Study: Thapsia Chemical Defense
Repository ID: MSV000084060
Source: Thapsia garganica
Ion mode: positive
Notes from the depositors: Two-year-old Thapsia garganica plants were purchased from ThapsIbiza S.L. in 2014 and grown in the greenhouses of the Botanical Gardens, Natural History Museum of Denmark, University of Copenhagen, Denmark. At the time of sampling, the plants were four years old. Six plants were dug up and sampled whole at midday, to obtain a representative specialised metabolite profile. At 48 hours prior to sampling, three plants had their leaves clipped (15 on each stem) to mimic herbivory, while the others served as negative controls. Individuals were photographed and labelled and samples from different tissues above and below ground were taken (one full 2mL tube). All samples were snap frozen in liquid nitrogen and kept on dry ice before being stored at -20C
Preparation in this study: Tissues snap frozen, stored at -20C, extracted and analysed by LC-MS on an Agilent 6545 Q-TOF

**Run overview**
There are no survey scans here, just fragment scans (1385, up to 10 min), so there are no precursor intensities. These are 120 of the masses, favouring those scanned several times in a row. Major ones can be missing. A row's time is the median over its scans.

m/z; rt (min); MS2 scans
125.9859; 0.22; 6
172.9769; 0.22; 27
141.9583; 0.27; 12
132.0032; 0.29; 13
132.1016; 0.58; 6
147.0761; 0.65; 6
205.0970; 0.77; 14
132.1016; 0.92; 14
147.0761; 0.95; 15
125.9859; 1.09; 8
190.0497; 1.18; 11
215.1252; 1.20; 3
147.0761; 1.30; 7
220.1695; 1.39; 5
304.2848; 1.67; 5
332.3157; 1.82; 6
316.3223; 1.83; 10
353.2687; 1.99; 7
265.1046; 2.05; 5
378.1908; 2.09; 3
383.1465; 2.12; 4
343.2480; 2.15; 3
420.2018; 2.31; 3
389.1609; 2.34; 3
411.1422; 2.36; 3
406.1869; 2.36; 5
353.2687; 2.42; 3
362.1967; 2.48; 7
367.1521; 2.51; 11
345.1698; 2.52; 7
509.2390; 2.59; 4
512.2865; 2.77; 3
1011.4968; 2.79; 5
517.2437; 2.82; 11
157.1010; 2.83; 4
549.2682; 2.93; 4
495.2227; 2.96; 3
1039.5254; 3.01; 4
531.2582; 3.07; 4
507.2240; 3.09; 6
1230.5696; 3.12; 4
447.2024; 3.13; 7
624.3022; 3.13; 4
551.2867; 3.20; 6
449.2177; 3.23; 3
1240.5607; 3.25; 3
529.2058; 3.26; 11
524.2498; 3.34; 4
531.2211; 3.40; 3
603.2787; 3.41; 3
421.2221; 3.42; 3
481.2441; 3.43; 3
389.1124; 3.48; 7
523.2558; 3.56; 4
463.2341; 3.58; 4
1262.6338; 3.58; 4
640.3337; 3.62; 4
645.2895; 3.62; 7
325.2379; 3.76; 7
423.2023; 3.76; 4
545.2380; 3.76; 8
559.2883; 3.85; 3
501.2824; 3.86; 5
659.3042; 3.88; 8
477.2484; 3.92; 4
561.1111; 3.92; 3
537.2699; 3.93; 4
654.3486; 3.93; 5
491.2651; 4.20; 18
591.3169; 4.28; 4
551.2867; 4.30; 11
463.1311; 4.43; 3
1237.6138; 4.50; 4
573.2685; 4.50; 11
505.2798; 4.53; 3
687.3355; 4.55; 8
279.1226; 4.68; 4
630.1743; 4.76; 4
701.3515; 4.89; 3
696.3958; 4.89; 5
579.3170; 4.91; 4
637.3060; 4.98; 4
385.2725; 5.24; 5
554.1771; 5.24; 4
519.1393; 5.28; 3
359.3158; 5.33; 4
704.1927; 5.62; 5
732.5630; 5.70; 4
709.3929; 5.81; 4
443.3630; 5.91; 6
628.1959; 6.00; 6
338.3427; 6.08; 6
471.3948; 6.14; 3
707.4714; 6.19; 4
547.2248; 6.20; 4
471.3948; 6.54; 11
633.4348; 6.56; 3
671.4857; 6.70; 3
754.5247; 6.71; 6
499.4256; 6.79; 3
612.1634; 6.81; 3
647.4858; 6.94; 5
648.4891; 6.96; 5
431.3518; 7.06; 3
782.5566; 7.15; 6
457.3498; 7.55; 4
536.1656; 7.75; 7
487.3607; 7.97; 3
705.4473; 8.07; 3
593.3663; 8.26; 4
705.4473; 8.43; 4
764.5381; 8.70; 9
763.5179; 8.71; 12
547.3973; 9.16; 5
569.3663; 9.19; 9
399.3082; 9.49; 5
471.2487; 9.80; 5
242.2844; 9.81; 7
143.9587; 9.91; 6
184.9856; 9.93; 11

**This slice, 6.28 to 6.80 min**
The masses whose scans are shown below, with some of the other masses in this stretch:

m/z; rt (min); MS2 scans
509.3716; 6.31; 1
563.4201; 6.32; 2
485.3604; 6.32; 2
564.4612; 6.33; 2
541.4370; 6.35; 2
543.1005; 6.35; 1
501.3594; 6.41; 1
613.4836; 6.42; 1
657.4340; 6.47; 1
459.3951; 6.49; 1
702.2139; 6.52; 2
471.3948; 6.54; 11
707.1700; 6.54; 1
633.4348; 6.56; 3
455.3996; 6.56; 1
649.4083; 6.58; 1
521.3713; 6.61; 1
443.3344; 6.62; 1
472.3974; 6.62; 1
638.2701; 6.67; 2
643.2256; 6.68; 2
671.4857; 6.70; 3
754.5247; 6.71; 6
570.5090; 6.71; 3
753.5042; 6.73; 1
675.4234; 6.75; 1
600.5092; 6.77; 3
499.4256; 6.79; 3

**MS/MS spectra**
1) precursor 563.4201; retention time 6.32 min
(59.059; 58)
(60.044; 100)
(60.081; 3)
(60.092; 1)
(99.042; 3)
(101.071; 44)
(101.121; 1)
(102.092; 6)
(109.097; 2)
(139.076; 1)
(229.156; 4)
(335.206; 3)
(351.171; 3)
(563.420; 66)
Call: C34H56N2NaO3+; most likely C34H56N2O3 as [M+Na]+. No structure assigned. Another ion of the same compound would help confirm this.
Peak assignments:
- m/z 59.059 C2H7N2+
- m/z 60.044 C2H6NO+
- m/z 101.071 C4H9N2O+
- m/z 102.092 C5H12NO+
- m/z 229.156 C14H22NaO+
- m/z 563.420 C34H56N2NaO3+ (precursor)

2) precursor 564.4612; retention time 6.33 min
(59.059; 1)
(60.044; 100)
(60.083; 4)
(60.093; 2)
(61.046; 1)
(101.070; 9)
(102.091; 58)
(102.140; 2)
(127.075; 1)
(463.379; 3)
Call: Tentative composition C32H63NNaO5+. Another ion of the same compound would help confirm this.
Peak assignments:
- m/z 60.044 C2H6NO+
- m/z 102.091 C5H12NO+

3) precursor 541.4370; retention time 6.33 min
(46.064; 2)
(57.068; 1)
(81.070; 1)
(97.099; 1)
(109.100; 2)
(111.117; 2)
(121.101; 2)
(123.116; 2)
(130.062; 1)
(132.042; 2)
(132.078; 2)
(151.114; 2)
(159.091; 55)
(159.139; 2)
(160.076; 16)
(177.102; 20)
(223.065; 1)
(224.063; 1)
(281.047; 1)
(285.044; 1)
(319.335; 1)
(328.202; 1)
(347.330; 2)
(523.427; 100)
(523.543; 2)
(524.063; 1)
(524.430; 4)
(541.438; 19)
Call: Appears at about the same time as scan 1, and the two masses fit one molecule, C34H56N2O3, as [M+Na]+ there and [M+H]+ here. The ion is then C34H57N2O3+.
Peak assignments:
- m/z 159.091 C10H11N2+
- m/z 160.076 C10H10NO+
- m/z 177.102 C10H13N2O+
- m/z 523.427 C34H55N2O2+ loss of H2O
- m/z 541.438 C34H57N2O3+ (precursor)

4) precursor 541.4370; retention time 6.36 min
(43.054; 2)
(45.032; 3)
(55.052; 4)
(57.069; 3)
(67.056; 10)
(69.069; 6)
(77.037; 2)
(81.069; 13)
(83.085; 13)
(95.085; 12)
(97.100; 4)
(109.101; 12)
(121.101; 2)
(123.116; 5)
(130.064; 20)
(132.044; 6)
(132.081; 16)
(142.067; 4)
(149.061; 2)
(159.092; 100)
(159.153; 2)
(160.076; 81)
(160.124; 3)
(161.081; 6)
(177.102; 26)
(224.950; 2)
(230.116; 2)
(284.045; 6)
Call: Appears at about the same time as scan 1, and together they fit one molecule, C34H56N2O3, as [M+Na]+ there and [M+H]+ here. That would make the ion C34H57N2O3+.
Peak assignments:
- m/z 69.069 C5H9+
- m/z 81.069 C6H9+
- m/z 83.085 C6H11+
- m/z 95.085 C7H11+
- m/z 97.100 C7H13+
- m/z 109.101 C8H13+
- m/z 123.116 C9H15+
- m/z 130.064 C9H8N+
- m/z 132.044 C8H6NO+
- m/z 132.081 C9H10N+
- m/z 159.092 C10H11N2+
- m/z 160.076 C10H10NO+
- m/z 177.102 C10H13N2O+

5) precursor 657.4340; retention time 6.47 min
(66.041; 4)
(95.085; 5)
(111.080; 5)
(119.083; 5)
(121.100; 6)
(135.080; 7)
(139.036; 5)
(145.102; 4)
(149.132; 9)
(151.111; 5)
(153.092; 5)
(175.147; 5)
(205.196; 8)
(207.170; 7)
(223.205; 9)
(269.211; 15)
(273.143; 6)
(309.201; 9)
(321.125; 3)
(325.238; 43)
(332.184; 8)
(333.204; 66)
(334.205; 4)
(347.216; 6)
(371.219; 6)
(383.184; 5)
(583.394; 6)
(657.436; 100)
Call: Tentative composition C37H62NaO8+. This scan alone may not settle the call.
Peak assignments:
- m/z 95.085 C7H11+
- m/z 111.080 C7H11O+
- m/z 121.100 C9H13+
- m/z 135.080 C9H11O+
- m/z 139.036 C5H8NaO3+
- m/z 145.102 C11H13+
- m/z 149.132 C11H17+
- m/z 151.111 C10H15O+
- m/z 175.147 C13H19+
- m/z 205.196 C15H25+
- m/z 207.170 C12H24NaO+
- m/z 223.205 C15H27O+
- m/z 269.211 C16H29O3+
- m/z 309.201 C16H30NaO4+
- m/z 325.238 C19H33O4+
- m/z 383.184 C21H28NaO5+
- m/z 657.436 C37H62NaO8+ (precursor)

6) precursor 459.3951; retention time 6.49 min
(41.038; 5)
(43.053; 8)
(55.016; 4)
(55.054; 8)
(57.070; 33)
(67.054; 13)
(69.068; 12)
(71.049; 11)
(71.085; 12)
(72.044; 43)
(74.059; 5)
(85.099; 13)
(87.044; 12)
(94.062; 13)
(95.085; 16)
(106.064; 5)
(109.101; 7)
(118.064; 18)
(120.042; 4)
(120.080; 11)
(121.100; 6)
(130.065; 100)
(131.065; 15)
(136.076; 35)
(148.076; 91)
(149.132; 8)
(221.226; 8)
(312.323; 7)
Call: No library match. Formula candidates: C29H51N2O2+, score 0.43. By mass alone: 149.132 C11H17+, 136.076 C8H10NO+, 130.065 C9H8N+, 109.101 C8H13+, 95.085 C7H11+, 87.044 C4H7O2+, 74.059 C3H8NO+, 72.044 C3H6NO+, 71.085 C5H11+, 67.054 C5H7+, 57.070 C4H9+, 55.054 C4H7+, 41.038 C3H5+. Commonly read as 136.076 (tyrosine immonium), 130.065 (indole methylene), though other structures fit.

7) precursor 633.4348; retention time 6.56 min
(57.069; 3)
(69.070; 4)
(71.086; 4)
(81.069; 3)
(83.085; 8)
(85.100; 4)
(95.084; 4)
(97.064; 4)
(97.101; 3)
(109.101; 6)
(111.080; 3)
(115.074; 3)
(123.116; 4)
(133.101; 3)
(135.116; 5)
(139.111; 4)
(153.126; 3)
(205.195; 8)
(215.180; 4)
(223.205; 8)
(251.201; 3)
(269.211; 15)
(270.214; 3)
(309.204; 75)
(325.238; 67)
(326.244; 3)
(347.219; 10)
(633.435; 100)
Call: Tentative composition C35H62NaO8+. Another ion of the same compound would help confirm this.
Peak assignments:
- m/z 69.070 C5H9+
- m/z 71.086 C5H11+
- m/z 81.069 C6H9+
- m/z 83.085 C6H11+
- m/z 85.100 C6H13+
- m/z 95.084 C7H11+
- m/z 97.064 C6H9O+
- m/z 109.101 C8H13+
- m/z 123.116 C9H15+
- m/z 135.116 C10H15+
- m/z 139.111 C9H15O+
- m/z 153.126 C10H17O+
- m/z 205.195 C15H25+
- m/z 215.180 C16H23+
- m/z 223.205 C15H27O+
- m/z 251.201 C16H27O2+
- m/z 269.211 C16H29O3+
- m/z 325.238 C19H33O4+
- m/z 347.219 C19H32NaO4+
- m/z 633.435 C35H62NaO8+ (precursor)

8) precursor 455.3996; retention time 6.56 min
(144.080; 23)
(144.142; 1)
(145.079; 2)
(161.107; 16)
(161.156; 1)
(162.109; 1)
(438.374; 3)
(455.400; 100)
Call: [M+H]+, C30H50N2O, c1(CCN=C(O)CCCCCCCCCCCCCCCCCCC)c[nH]c2ccccc12, tryptamine-C20:0 [level 2] Chain isomers are possible.
Peak assignments:
- m/z 144.080 C10H10N+
- m/z 161.107 C10H13N2+
- m/z 438.374 C30H48NO+ loss of NH3
- m/z 455.400 C30H51N2O+ (precursor)

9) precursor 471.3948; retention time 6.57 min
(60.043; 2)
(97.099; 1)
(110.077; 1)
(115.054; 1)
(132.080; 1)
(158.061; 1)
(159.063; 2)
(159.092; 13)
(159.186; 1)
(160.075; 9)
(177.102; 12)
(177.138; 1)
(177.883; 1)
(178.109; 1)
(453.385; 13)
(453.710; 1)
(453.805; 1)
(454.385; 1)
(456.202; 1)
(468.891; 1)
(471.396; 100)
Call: Likely N-arachinoyl-5-hydroxytryptamide, CCCCCCCCCCCCCCCCCCCC(=O)NCCc1c[nH]c2ccc(O)cc12 or a close isomer (C30H50N2O2, [M+H]+). Class: Indoles and derivatives.
Peak assignments:
- m/z 60.043 C2H6NO+
- m/z 115.054 C9H7+
- m/z 132.080 C9H10N+
- m/z 158.061 C10H8NO+
- m/z 159.092 C10H11N2+
- m/z 159.186 C9H23N2+
- m/z 160.075 C10H10NO+
- m/z 177.102 C10H13N2O+
- m/z 177.138 C11H17N2+
- m/z 453.385 C30H49N2O+ loss of H2O
- m/z 471.396 C30H51N2O2+ (precursor)
Chance of each structure for C30H50N2O2 [M+H]+:
- 0.25 N-arachinoyl-5-hydroxytryptamide, CCCCCCCCCCCCCCCCCCCC(=O)NCCc1c[nH]c2ccc(O)cc12
- 0.75 none of these

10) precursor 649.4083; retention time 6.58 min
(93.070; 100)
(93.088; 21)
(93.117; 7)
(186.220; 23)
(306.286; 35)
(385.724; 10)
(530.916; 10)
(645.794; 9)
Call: Tentative composition C35H62KO8+. Another ion of the same compound would help confirm this.
Peak assignments:
- m/z 93.070 C7H9+

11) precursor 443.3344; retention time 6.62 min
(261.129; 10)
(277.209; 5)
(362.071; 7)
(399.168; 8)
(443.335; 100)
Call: Tentative composition C23H48NaO6+. This scan alone may not settle the call.

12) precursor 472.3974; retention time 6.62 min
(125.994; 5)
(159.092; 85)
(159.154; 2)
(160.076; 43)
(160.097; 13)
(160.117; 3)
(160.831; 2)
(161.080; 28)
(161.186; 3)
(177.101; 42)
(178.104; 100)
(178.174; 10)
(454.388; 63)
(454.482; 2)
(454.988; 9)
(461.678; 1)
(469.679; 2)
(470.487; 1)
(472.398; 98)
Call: Tentative composition C30H51N2O2+. What was isolated is the M+1 isotope of that ion.

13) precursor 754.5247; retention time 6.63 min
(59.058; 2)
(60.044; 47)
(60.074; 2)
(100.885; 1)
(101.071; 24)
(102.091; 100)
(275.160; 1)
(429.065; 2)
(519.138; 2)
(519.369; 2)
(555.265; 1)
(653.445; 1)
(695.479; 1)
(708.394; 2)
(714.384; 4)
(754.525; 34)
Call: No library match. No confident formula. By mass alone: 101.071 C4H9N2O+, 60.044 C2H6NO+.

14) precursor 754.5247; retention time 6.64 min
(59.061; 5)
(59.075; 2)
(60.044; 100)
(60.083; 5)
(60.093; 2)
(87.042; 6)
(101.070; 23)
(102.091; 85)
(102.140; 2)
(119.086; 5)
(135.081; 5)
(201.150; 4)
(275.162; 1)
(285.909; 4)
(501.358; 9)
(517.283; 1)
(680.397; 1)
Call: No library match. No confident formula. By mass alone: 101.070 C4H9N2O+, 60.044 C2H6NO+, 59.061 C2H7N2+.

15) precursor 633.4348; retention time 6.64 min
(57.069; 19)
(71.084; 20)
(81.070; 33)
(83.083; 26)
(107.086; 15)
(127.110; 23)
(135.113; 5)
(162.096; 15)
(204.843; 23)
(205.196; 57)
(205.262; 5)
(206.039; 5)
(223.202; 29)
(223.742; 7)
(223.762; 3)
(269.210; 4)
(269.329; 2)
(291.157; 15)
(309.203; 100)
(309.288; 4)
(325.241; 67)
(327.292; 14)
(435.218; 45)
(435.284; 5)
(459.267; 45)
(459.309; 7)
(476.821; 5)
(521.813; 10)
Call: Tentative composition C35H62NaO8+. Another ion of the same compound would help confirm this.
Peak assignments:
- m/z 57.069 C4H9+
- m/z 71.084 C5H11+
- m/z 81.070 C6H9+
- m/z 107.086 C8H11+
- m/z 205.196 C15H25+
- m/z 223.202 C13H28NaO+
- m/z 459.309 C26H44NaO5+

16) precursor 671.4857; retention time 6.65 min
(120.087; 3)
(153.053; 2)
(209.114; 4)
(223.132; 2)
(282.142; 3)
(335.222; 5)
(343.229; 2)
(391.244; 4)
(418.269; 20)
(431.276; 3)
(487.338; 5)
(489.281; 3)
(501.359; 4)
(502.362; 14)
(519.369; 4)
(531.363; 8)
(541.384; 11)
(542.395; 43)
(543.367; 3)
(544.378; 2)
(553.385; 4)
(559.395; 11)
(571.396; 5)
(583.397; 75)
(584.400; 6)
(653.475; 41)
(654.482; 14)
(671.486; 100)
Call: Tentative composition C39H68NaO7+.
Peak assignments:
- m/z 209.114 C10H18NaO3+
- m/z 335.222 C20H31O4+
- m/z 391.244 C21H36NaO5+
- m/z 501.359 C31H49O5+
- m/z 519.369 C31H51O6+
- m/z 531.363 C30H52NaO6+
- m/z 541.384 C32H54NaO5+
- m/z 542.395 C32H55NaO5+•
- m/z 553.385 C33H54NaO5+
- m/z 571.396 C33H56NaO6+
- m/z 583.397 C34H56NaO6+ loss of C5H12O
- m/z 653.475 C39H66NaO6+ loss of H2O
- m/z 654.482 C39H67NaO6+•
- m/z 671.486 C39H68NaO7+ (precursor)

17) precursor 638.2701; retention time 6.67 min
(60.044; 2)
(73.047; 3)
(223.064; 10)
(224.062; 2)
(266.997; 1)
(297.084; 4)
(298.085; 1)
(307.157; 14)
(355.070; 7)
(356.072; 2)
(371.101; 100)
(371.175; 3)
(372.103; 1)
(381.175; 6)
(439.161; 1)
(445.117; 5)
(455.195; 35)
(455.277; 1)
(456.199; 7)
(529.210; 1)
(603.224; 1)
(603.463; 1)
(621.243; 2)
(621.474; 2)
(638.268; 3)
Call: Reads as siloxane background ion. This scan alone may not settle the call.

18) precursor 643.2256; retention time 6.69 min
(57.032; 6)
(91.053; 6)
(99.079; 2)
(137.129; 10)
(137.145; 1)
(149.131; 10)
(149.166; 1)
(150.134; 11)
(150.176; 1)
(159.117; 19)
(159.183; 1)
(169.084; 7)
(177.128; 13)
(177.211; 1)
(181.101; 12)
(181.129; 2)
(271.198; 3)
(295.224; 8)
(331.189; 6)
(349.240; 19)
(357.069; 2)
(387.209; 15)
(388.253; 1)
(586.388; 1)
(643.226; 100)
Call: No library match. Formula candidates: C33H36N2NaO10+, score 0.08. By mass alone: 159.117 C12H15+, 57.032 C3H5O+.

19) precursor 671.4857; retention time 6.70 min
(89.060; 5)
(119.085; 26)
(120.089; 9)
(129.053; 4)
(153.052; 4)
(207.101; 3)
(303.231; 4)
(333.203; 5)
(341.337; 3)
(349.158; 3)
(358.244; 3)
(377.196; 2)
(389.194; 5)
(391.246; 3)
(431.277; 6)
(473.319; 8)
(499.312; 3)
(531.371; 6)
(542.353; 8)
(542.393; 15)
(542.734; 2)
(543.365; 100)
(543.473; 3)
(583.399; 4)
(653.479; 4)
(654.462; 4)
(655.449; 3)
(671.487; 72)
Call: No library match. Formula candidates: C36H67N2O9+, score 0.30. By mass alone: 119.085 C9H11+.

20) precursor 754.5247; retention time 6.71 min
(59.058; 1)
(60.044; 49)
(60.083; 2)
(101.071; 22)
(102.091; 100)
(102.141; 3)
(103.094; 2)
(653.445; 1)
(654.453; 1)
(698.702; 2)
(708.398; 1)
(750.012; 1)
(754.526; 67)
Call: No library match. No confident formula. By mass alone: 101.071 C4H9N2O+, 60.044 C2H6NO+.

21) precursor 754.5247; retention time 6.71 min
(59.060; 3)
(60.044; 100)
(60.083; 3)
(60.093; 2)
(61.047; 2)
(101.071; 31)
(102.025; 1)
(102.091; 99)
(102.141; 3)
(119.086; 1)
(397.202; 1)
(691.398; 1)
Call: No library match. No confident formula. By mass alone: 101.071 C4H9N2O+, 60.044 C2H6NO+.

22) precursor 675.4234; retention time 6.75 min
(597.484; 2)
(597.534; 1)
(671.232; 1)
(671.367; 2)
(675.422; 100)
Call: Tentative composition C40H60NaO7+. Another ion of the same compound would help confirm this.

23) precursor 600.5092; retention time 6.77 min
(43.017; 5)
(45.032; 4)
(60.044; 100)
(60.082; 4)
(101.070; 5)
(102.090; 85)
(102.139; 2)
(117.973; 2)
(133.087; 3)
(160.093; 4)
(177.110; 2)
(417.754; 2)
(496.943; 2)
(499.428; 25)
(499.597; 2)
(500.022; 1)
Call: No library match. Formula candidates: C37H66N3O3+, score 0.11. By mass alone: 60.044 C2H6NO+, 43.017 C2H3O+.

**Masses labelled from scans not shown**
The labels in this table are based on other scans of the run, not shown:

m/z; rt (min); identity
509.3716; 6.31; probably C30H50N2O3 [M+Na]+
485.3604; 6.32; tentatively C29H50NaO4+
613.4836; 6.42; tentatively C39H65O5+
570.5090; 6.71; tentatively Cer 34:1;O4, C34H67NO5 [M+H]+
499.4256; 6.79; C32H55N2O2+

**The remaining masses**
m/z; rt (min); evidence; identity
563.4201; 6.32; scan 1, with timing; probably [M+Na]+ of the molecule that gives 541.4370 (C34H56N2O3)
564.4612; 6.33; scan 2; tentatively C32H63NNaO5+
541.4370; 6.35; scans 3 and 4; probably C34H56N2O3 [M+H]+
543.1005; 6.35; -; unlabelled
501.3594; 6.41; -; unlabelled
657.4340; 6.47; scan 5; tentatively C37H62NaO8+
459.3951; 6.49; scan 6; unlabelled
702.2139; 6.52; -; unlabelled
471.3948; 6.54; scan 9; likely N-arachinoyl-5-hydroxytryptamide or an isomer, C30H50N2O2 [M+H]+
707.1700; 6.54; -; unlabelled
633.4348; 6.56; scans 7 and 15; tentatively C35H62NaO8+
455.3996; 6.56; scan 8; putatively tryptamine-C20:0 or an isomer, C30H50N2O [M+H]+
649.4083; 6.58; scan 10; tentatively C35H62KO8+
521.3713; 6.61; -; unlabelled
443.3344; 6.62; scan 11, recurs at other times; tentatively C23H48NaO6+ (perhaps background, or a peak's tail)
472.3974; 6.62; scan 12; perhaps an isotope peak of C30H51N2O2+
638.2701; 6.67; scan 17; probably a siloxane background ion
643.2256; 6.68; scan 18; unlabelled
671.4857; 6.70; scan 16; tentatively C39H68NaO7+
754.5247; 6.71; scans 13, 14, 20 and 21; unlabelled
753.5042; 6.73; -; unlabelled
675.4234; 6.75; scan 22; tentatively C40H60NaO7+
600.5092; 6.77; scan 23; unlabelled

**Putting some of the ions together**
- At 6.35 min, 2 masses probably come from one molecule, C34H56N2O3: 541.4370 [M+H]+ and 563.4201 [M+Na]+.